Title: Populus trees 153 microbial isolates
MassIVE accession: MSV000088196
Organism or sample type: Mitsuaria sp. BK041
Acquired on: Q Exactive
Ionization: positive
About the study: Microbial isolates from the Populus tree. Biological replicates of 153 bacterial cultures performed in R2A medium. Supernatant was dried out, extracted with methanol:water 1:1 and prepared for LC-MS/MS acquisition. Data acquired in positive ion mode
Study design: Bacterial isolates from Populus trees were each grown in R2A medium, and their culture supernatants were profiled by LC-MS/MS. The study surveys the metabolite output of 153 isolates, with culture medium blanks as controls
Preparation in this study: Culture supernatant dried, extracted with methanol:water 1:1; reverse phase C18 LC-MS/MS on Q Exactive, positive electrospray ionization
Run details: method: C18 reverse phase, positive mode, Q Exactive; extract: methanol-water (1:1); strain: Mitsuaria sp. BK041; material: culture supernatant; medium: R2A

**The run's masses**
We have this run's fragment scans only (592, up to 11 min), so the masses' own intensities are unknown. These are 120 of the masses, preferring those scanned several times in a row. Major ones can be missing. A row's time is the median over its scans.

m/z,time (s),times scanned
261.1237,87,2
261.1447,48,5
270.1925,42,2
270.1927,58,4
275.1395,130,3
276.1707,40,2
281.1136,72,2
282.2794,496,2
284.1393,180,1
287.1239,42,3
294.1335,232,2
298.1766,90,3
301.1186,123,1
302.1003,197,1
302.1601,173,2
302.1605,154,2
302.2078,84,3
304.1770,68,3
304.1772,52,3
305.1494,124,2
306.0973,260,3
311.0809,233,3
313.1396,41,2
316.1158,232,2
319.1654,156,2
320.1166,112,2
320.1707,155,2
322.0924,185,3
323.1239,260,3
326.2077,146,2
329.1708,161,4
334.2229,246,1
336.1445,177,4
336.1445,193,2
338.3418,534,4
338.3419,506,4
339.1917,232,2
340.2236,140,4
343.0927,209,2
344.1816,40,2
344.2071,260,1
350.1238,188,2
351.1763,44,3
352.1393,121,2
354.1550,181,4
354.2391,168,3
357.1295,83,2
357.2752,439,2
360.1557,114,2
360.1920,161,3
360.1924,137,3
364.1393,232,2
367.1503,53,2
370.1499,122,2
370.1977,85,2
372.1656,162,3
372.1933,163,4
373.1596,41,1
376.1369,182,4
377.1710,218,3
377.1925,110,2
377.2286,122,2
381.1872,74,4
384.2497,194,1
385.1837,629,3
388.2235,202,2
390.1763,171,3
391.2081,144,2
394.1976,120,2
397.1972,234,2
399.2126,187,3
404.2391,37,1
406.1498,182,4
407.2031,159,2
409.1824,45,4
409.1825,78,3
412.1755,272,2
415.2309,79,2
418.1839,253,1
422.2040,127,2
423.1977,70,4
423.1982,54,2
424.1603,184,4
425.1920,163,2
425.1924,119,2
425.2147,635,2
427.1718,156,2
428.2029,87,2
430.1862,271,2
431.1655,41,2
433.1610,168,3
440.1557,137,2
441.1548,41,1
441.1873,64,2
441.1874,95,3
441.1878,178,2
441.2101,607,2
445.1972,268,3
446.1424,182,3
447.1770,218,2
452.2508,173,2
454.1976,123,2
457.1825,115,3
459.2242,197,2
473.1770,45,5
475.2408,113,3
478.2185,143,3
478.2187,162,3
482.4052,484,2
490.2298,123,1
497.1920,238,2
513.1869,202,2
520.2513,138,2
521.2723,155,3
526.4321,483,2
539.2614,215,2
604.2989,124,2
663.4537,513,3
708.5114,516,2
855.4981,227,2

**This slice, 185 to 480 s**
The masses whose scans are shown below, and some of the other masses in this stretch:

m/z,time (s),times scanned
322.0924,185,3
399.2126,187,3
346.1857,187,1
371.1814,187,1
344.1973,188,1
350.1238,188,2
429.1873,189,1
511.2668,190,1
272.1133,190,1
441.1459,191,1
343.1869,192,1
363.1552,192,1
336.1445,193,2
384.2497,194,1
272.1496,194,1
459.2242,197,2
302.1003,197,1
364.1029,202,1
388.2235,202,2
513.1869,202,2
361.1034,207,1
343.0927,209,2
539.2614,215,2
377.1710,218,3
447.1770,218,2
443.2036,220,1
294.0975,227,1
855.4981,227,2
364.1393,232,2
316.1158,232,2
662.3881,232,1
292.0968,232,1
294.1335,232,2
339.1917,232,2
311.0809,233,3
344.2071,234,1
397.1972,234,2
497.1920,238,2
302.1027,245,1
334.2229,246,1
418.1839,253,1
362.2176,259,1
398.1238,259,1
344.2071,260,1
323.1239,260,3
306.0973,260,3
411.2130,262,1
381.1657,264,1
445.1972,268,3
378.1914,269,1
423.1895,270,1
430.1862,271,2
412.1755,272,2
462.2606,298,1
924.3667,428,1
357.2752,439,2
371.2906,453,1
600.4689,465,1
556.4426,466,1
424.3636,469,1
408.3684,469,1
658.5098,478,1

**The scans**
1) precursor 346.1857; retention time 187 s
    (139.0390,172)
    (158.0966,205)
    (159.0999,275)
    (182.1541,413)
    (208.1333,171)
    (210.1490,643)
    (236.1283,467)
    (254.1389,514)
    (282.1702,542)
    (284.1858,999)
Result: Ion formula C16H28NO7+; adduct and structure open.
Fragment ions: 284.1858 C15H26NO4+ | 282.1702 C15H24NO4+ | 254.1389 C13H20NO4+ | 236.1283 C13H18NO3+ | 210.1490 C12H20NO2+ | 208.1333 C12H18NO2+ | 182.1541 C11H20NO+ | 158.0966 C11H12N+ | 139.0390 C7H7O3+

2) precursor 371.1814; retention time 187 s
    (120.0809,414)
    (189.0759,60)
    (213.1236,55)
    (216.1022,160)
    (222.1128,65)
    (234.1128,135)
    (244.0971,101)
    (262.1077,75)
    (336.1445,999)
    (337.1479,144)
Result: Likely formula C17H23NO7 ([M+NH4]+, ion C17H27N2O7+). Likely class: Carboxylic acids and derivatives.
Fragment ions: 336.1445 C17H22NO6+ | 262.1077 C14H16NO4+ | 244.0971 C14H14NO3+ | 234.1128 C13H16NO3+ | 222.1128 C12H16NO3+ | 213.1236 C10H17N2O3+ | 189.0759 C8H13O5+

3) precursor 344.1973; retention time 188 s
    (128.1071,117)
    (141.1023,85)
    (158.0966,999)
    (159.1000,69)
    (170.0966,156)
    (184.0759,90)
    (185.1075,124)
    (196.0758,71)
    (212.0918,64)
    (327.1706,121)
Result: Likely formula C19H25N3O3 ([M+H]+, ion C19H26N3O3+). Likely class: Carboxylic acids and derivatives.
Fragment ions: 327.1706 C19H23N2O3+ | 196.0758 C13H10NO+ | 185.1075 C12H13N2+ | 184.0759 C12H10NO+ | 170.0966 C12H12N+ | 158.0966 C11H12N+ | 141.1023 C7H13N2O+ | 128.1071 C7H14NO+
Ranked candidates for C19H25N3O3 [M+H]+: CCC(C)C(NC(=O)C1Cc2c([nH]c3ccccc23)C(C)N1)C(=O)O (in silico): 11% | CC(C)CC(NC(=O)C1Cc2c([nH]c3ccccc23)C(C)N1)C(=O)O (in silico): 3% | not listed: 86%

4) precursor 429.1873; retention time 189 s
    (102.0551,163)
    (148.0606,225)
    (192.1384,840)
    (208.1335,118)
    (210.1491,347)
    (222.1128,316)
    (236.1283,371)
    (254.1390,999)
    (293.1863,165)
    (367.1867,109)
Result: Best formula C19H28N2O9 as [M+H]+; not identified further.
Fragment ions: 367.1867 C18H27N2O6+ | 293.1863 C16H25N2O3+ | 254.1390 C13H20NO4+ | 236.1283 C13H18NO3+ | 222.1128 C12H16NO3+ | 210.1491 C12H20NO2+ | 208.1335 C12H18NO2+ | 192.1384 C12H18NO+ | 148.0606 C5H10NO4+ | 102.0551 C4H8NO2+

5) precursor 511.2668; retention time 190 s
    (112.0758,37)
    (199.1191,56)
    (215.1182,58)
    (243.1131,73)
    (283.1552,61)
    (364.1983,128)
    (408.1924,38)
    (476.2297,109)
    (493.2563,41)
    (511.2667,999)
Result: Likely formula C26H34N6O5 ([M+H]+, ion C26H35N6O5+). Likely class: Polypeptides.
Fragment ions: 511.2667 precursor | 493.2563 C26H33N6O4+ | 476.2297 C26H30N5O4+ | 408.1924 C23H26N3O4+ | 364.1983 C17H26N5O4+ | 243.1131 C14H15N2O2+ | 215.1182 C13H15N2O+ | 199.1191 C8H15N4O2+ | 112.0758 C6H10NO+

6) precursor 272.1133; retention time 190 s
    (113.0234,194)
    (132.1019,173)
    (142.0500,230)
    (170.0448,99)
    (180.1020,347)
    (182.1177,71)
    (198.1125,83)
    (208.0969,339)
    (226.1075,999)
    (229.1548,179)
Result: Likely formula C12H17NO6 ([M+H]+, ion C12H18NO6+). Likely class: Carboxylic acids and derivatives.
Fragment ions: 226.1075 C11H16NO4+ | 208.0969 C11H14NO3+ | 198.1125 C10H16NO3+ | 182.1177 C10H16NO2+ | 180.1020 C10H14NO2+ | 170.0448 C7H8NO4+ | 142.0500 C6H8NO3+ | 132.1019 C6H14NO2+ | 113.0234 C5H5O3+

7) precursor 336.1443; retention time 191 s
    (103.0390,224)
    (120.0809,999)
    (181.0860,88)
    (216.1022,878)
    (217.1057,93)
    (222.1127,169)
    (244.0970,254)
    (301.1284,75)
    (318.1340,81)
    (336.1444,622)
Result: Ion formula C17H22NO6+; adduct and structure open.
Fragment ions: 336.1444 precursor | 318.1340 C17H20NO5+ | 244.0970 C14H14NO3+ | 222.1127 C12H16NO3+ | 216.1022 C13H14NO2+ | 181.0860 C10H13O3+ | 103.0390 C4H7O3+

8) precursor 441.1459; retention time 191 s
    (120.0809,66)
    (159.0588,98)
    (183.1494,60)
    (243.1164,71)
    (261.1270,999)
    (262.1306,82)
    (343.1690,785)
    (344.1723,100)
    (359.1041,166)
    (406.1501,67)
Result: Mass differences fit H3PO4 to 343.1690. Formula: undetermined. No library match.

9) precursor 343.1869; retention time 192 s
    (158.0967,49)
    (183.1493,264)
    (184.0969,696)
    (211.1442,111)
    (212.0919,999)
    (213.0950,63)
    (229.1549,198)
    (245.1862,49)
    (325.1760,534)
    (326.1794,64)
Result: Likely formula C16H26N2O6 ([M+H]+, ion C16H27N2O6+).
Fragment ions: 325.1760 C16H25N2O5+ | 245.1862 C12H25N2O3+ | 229.1549 C11H21N2O3+ | 212.0919 C10H14NO4+ | 211.1442 C11H19N2O2+ | 184.0969 C9H14NO3+ | 183.1493 C10H19N2O+ | 158.0967 C11H12N+
Ranked candidates for C16H26N2O6 [M+H]+: CCC(C)C(NC(=O)C1CCCN1C(=O)CCCC(=O)O)C(=O)O (in silico): 7% | CC(C)CC(NC(=O)C1CCCN1C(=O)CCCC(=O)O)C(=O)O (in silico): 5% | not listed: 88%

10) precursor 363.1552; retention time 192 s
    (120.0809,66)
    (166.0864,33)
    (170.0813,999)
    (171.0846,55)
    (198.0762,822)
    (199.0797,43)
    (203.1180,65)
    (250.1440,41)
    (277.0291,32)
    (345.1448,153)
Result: Likely formula C18H22N2O6 ([M+H]+, ion C18H23N2O6+). Likely class: Carboxylic acids and derivatives.
Fragment ions: 345.1448 C18H21N2O5+ | 250.1440 C14H20NO3+ | 203.1180 C12H15N2O+ | 198.0762 C9H12NO4+ | 170.0813 C8H12NO3+
Ranked candidates for C18H22N2O6 [M+H]+: O=C(O)CCC(=O)N1CCCC1C(=O)NC(Cc1ccccc1)C(=O)O (in silico): 19% | not listed: 81%

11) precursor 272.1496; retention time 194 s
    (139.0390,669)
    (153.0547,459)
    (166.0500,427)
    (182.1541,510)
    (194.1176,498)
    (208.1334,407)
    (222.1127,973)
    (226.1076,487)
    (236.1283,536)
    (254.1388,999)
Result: Likely formula C13H21NO5 ([M+H]+, ion C13H22NO5+).
Fragment ions: 254.1388 C13H20NO4+ | 236.1283 C13H18NO3+ | 226.1076 C11H16NO4+ | 222.1127 C12H16NO3+ | 208.1334 C12H18NO2+ | 194.1176 C11H16NO2+ | 182.1541 C11H20NO+ | 153.0547 C8H9O3+ | 139.0390 C7H7O3+

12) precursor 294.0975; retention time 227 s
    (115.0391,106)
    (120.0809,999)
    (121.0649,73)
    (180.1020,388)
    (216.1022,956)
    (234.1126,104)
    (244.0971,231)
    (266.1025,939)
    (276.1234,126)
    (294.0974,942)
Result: Likely formula C14H15NO6 ([M+H]+, ion C14H16NO6+).
Fragment ions: 294.0974 precursor | 266.1025 C13H16NO5+ | 216.1022 C13H14NO2+ | 180.1020 C10H14NO2+ | 121.0649 C8H9O+ | 115.0391 C5H7O3+

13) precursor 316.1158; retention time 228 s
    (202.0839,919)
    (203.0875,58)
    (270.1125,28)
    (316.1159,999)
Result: Likely formula C15H19NO5 ([M+Na]+, ion C15H19NNaO5+).
Fragment ions: 316.1159 precursor | 202.0839 C10H13NNaO2+

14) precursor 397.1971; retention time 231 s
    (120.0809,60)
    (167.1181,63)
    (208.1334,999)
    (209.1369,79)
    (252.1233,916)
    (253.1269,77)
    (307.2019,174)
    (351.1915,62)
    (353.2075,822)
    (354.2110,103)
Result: Likely formula C19H28N2O7 ([M+H]+, ion C19H29N2O7+).
Fragment ions: 353.2075 C18H29N2O5+ | 351.1915 C18H27N2O5+ | 307.2019 C17H27N2O3+ | 252.1233 C13H18NO4+ | 208.1334 C12H18NO2+ | 167.1181 C9H15N2O+

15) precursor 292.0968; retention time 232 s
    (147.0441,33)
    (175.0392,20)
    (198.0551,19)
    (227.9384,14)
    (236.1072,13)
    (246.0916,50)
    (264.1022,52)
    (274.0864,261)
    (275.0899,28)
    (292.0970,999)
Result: Likely formula C18H13NO3 ([M+H]+, ion C18H14NO3+).
Fragment ions: 292.0970 precursor | 274.0864 C18H12NO2+ | 264.1022 C17H14NO2+ | 246.0916 C17H12NO+ | 236.1072 C16H14NO+ | 198.0551 C12H8NO2+ | 175.0392 C10H7O3+ | 147.0441 C9H7O2+

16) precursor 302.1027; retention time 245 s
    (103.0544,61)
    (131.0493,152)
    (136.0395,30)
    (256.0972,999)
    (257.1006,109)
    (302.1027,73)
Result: Likely formula C16H15NO5 ([M+H]+, ion C16H16NO5+). Likely class: Carboxylic acids and derivatives.
Fragment ions: 302.1027 precursor | 256.0972 C15H14NO3+ | 131.0493 C9H7O+ | 103.0544 C8H7+
Ranked candidates for C16H15NO5 [M+H]+: O=C(O)c1ccc(O)c(NC(Cc2ccccc2)C(=O)O)c1: 14% | not listed: 86%

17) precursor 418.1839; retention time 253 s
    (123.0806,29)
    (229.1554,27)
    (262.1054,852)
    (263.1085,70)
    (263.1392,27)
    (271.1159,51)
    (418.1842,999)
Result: Likely formula C20H29NO7 ([M+Na]+, ion C20H29NNaO7+). Likely class: Carboxylic acids and derivatives. This ion alone may not settle the call.
Fragment ions: 418.1842 precursor | 271.1159 C11H20NaO6+ | 262.1054 C12H17NNaO4+

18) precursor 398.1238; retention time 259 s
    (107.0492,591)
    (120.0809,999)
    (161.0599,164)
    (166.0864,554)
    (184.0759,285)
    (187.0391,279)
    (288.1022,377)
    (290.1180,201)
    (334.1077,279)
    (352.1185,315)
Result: Ion formula C21H20NO7+; adduct and structure open. Likely class: Carboxylic acids and derivatives.
Fragment ions: 352.1185 C20H18NO5+ | 334.1077 C20H16NO4+ | 290.1180 C19H16NO2+ | 288.1022 C19H14NO2+ | 187.0391 C11H7O3+ | 184.0759 C12H10NO+ | 166.0864 C9H12NO2+ | 161.0599 C10H9O2+ | 107.0492 C7H7O+

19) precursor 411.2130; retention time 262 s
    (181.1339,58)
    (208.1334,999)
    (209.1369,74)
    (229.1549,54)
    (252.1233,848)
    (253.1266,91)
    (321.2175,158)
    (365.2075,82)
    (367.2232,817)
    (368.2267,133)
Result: Likely formula C20H30N2O7 ([M+H]+, ion C20H31N2O7+). Likely class: Carboxylic acids and derivatives.
Fragment ions: 367.2232 C19H31N2O5+ | 365.2075 C19H29N2O5+ | 321.2175 C18H29N2O3+ | 252.1233 C13H18NO4+ | 229.1549 C11H21N2O3+ | 208.1334 C12H18NO2+ | 181.1339 C10H17N2O+

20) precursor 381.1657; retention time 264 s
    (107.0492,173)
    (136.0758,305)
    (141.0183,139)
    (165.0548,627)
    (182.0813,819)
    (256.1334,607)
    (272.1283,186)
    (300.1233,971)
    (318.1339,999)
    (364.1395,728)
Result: Likely formula C18H21NO7 ([M+NH4]+, ion C18H25N2O7+). Likely class: Carboxylic acids and derivatives.
Fragment ions: 364.1395 C18H22NO7+ | 318.1339 C17H20NO5+ | 300.1233 C17H18NO4+ | 272.1283 C16H18NO3+ | 256.1334 C16H18NO2+ | 182.0813 C9H12NO3+ | 165.0548 C9H9O3+ | 141.0183 C6H5O4+ | 136.0758 C8H10NO+ | 107.0492 C7H7O+

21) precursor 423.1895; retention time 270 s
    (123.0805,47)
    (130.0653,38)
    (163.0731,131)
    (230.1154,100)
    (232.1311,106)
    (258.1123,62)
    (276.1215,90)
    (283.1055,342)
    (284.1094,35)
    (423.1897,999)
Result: Ion formula probably C22H28N2NaO5+.
Fragment ions: 423.1897 precursor | 283.1055 C14H16N2NaO3+ | 276.1215 C13H19NNaO4+ | 258.1123 C15H16NO3+ | 232.1311 C12H19NNaO2+ | 230.1154 C12H17NNaO2+ | 163.0731 C8H12NaO2+ | 130.0653 C9H8N+ | 123.0805 C8H11O+

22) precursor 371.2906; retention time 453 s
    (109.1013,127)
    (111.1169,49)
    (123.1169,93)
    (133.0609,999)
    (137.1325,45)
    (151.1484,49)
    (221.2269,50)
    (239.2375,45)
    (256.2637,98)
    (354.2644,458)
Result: Level 3: C20H38N2O4 | [M+H]+ | CCCCCCCCCCCCCCCC(=O)NC(CC(N)=O)C(=O)O or isomer Chain, branch and double-bond positions are not determined.
Fragment ions: 354.2644 C20H36NO4+ | 256.2637 C16H34NO+ | 239.2375 C16H31O+ | 221.2269 C16H29+ | 151.1484 C11H19+ | 137.1325 C10H17+ | 133.0609 C4H9N2O3+ | 123.1169 C9H15+ | 111.1169 C8H15+ | 109.1013 C8H13+

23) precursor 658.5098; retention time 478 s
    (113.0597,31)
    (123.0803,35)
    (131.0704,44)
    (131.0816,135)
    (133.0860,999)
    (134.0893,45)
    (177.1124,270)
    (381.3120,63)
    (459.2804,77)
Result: Likely formula C33H68O11 ([M+NH4]+, ion C33H72NO11+). Likely class: Organooxygen compounds.
Fragment ions: 459.2804 C20H43O11+ | 177.1124 C8H17O4+ | 133.0860 C6H13O3+ | 131.0704 C6H11O3+
Ranked candidates for C33H68O11 [M+NH4]+: CC(C)CCCCCCCCCCOCCOCCOCCOCCOCCOCCOCCOCCOCCOCCO: 24% | C13-Alcohol-10-ethoxylate, CCCCCCCCCCCCCOCCOCCOCCOCCOCCOCCOCCOCCOCCOCCO: 20% | not listed: 56%

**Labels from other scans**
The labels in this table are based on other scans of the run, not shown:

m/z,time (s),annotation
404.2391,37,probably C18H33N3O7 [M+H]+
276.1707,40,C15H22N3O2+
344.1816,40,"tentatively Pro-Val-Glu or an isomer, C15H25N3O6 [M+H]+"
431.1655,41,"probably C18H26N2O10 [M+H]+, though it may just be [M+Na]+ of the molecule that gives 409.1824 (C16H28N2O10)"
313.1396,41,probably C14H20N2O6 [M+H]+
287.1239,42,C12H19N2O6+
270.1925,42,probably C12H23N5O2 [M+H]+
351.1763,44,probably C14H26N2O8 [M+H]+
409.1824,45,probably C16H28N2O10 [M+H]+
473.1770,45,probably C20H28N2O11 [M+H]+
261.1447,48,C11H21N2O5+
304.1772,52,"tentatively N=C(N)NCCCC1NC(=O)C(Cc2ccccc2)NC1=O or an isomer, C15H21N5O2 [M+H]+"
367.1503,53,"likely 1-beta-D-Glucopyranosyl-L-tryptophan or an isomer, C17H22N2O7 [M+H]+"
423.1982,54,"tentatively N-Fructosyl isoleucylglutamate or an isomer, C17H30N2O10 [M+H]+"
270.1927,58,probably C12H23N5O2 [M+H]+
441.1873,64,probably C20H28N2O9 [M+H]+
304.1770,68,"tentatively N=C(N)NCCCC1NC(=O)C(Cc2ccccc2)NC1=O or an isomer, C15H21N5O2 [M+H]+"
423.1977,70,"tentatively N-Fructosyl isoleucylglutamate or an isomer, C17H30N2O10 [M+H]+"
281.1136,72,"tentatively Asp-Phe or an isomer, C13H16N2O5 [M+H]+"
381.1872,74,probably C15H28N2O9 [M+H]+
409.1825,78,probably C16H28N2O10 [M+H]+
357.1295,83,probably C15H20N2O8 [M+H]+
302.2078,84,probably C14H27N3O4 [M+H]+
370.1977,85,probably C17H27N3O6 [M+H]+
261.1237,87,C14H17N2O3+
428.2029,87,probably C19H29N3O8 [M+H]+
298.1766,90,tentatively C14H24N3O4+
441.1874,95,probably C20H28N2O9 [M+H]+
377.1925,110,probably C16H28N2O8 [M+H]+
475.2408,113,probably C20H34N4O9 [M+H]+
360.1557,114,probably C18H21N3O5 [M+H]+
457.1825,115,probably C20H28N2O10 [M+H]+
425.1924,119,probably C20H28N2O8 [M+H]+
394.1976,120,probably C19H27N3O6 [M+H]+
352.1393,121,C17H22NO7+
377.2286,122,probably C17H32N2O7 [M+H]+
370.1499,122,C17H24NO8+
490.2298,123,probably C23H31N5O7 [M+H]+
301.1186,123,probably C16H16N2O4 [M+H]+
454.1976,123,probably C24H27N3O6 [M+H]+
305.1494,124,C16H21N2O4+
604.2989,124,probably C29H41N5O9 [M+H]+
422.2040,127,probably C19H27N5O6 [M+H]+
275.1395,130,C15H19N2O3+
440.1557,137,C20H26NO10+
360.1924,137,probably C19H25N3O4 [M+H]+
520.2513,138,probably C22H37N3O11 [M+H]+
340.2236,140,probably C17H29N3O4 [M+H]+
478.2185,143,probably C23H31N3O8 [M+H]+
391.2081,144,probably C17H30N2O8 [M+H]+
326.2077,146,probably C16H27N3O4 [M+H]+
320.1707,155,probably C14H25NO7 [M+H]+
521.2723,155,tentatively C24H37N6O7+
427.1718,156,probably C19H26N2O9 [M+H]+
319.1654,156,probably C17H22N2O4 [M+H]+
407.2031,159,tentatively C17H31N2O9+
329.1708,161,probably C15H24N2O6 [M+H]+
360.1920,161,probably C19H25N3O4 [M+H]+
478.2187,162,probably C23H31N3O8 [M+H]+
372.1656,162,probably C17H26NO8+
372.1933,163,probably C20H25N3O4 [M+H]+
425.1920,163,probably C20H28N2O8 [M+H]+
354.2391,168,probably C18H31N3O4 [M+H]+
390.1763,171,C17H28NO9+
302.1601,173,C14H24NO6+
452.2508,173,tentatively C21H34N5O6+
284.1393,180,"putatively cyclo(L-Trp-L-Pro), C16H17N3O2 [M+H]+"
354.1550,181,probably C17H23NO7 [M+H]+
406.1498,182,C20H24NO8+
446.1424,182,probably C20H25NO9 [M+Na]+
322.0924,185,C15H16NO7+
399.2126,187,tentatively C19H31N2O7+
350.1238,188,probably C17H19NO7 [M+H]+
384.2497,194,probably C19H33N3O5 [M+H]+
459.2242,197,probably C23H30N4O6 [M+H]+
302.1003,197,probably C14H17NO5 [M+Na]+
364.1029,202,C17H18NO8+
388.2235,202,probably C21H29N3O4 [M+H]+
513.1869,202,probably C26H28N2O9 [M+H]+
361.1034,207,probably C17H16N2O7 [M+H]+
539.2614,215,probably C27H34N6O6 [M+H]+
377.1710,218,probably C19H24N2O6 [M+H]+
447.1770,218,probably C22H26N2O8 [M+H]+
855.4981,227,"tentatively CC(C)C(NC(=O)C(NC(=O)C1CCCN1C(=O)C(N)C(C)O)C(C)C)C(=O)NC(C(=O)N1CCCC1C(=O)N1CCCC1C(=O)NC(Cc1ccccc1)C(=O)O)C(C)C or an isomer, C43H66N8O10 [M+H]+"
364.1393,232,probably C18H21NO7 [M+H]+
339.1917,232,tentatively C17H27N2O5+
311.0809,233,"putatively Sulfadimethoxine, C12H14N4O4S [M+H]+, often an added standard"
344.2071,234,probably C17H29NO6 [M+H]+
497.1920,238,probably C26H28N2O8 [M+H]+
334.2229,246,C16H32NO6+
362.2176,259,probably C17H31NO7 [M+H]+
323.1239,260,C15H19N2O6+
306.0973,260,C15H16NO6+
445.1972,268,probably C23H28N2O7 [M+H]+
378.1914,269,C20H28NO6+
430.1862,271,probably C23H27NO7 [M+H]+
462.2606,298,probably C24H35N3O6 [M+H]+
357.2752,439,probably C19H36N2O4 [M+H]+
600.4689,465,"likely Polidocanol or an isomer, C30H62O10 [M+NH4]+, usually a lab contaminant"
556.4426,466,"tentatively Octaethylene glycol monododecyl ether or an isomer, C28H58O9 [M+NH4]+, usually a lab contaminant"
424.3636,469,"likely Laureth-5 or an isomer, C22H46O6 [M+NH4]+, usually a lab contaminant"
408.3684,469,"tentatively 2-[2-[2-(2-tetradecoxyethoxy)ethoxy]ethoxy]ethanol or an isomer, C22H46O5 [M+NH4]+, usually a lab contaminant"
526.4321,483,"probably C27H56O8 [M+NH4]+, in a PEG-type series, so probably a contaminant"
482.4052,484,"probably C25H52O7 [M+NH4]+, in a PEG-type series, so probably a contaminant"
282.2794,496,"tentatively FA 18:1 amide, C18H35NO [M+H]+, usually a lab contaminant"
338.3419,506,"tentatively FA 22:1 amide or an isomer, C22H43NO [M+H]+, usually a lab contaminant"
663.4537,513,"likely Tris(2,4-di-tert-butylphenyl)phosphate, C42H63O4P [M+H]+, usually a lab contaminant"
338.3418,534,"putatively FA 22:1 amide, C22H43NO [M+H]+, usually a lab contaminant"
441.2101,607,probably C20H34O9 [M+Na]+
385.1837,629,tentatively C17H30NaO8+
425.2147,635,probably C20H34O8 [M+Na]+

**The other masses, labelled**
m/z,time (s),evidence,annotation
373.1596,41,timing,probably [M+Na]+ of the molecule that gives 351.1763 (C14H26N2O8)
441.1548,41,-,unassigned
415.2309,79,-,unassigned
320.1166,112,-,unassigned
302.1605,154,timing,probably [M+H-H2O]+ of the molecule that gives 320.1707 (C14H25NO7)
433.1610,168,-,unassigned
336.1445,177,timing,probably [M+H-H2O]+ of the molecule that gives 354.1550 (C17H23NO7)
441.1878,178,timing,probably [M+NH4]+ of the molecule that gives 446.1424 (C20H25NO9)
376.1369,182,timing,probably [M+Na]+ of the molecule that gives 354.1550 (C17H23NO7)
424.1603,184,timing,probably [M+H]+ of the molecule that gives 446.1424 (C20H25NO9)
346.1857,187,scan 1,C16H28NO7+
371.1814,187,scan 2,probably C17H23NO7 [M+NH4]+
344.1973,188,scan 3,probably C19H25N3O3 [M+H]+
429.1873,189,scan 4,probably C19H28N2O9 [M+H]+
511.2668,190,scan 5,probably C26H34N6O5 [M+H]+
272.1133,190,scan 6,probably C12H17NO6 [M+H]+
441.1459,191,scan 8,unassigned
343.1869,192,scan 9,probably C16H26N2O6 [M+H]+
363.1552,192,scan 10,probably C18H22N2O6 [M+H]+
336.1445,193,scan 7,C17H22NO6+
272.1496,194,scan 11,probably C13H21NO5 [M+H]+
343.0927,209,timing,probably [M+H-H2O]+ of the molecule that gives 361.1034 (C17H16N2O7)
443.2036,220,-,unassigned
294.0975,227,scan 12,probably C14H15NO6 [M+H]+
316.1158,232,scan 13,probably C15H19NO5 [M+Na]+
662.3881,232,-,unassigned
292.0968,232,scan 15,probably C18H13NO3 [M+H]+
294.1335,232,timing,probably [M+H]+ of the molecule that gives 316.1158 (C15H19NO5)
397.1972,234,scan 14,probably C19H28N2O7 [M+H]+
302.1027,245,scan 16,probably C16H15NO5 [M+H]+
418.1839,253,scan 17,probably C20H29NO7 [M+Na]+
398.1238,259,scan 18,C21H20NO7+
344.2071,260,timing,probably [M+H-H2O]+ of the molecule that gives 362.2176 (C17H31NO7)
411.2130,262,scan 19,probably C20H30N2O7 [M+H]+
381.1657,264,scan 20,probably C18H21NO7 [M+NH4]+
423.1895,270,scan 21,tentatively C22H28N2NaO5+
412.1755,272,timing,probably [M+H-H2O]+ of the molecule that gives 430.1862 (C23H27NO7)
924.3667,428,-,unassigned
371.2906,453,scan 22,"tentatively CCCCCCCCCCCCCCCC(=O)NC(CC(N)=O)C(=O)O or an isomer, C20H38N2O4 [M+H]+"
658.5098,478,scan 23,probably C33H68O11 [M+NH4]+
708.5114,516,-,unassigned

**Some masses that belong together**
- At 44 s, 2 masses probably come from one molecule, C14H26N2O8: 351.1763 [M+H]+ and 373.1596 [M+Na]+.
- At 155 s, 2 masses probably come from one molecule, C14H25NO7: 320.1707 [M+H]+ and 302.1605 [M+H-H2O]+.
- At 181 s, 3 masses probably come from one molecule, C17H23NO7: 354.1550 [M+H]+, 376.1369 [M+Na]+ and 336.1445 [M+H-H2O]+.
- At 182 s, 3 masses probably come from one molecule, C20H25NO9: 446.1424 [M+Na]+, 424.1603 [M+H]+ and 441.1878 [M+NH4]+.
- At 207 s, 2 masses probably come from one molecule, C17H16N2O7: 361.1034 [M+H]+ and 343.0927 [M+H-H2O]+.
- At 232 s, 2 masses probably come from one molecule, C15H19NO5: 316.1158 [M+Na]+ and 294.1335 [M+H]+.
- At 259 s, 2 masses probably come from one molecule, C17H31NO7: 362.2176 [M+H]+ and 344.2071 [M+H-H2O]+.
- At 271 s, 2 masses probably come from one molecule, C23H27NO7: 430.1862 [M+H]+ and 412.1755 [M+H-H2O]+.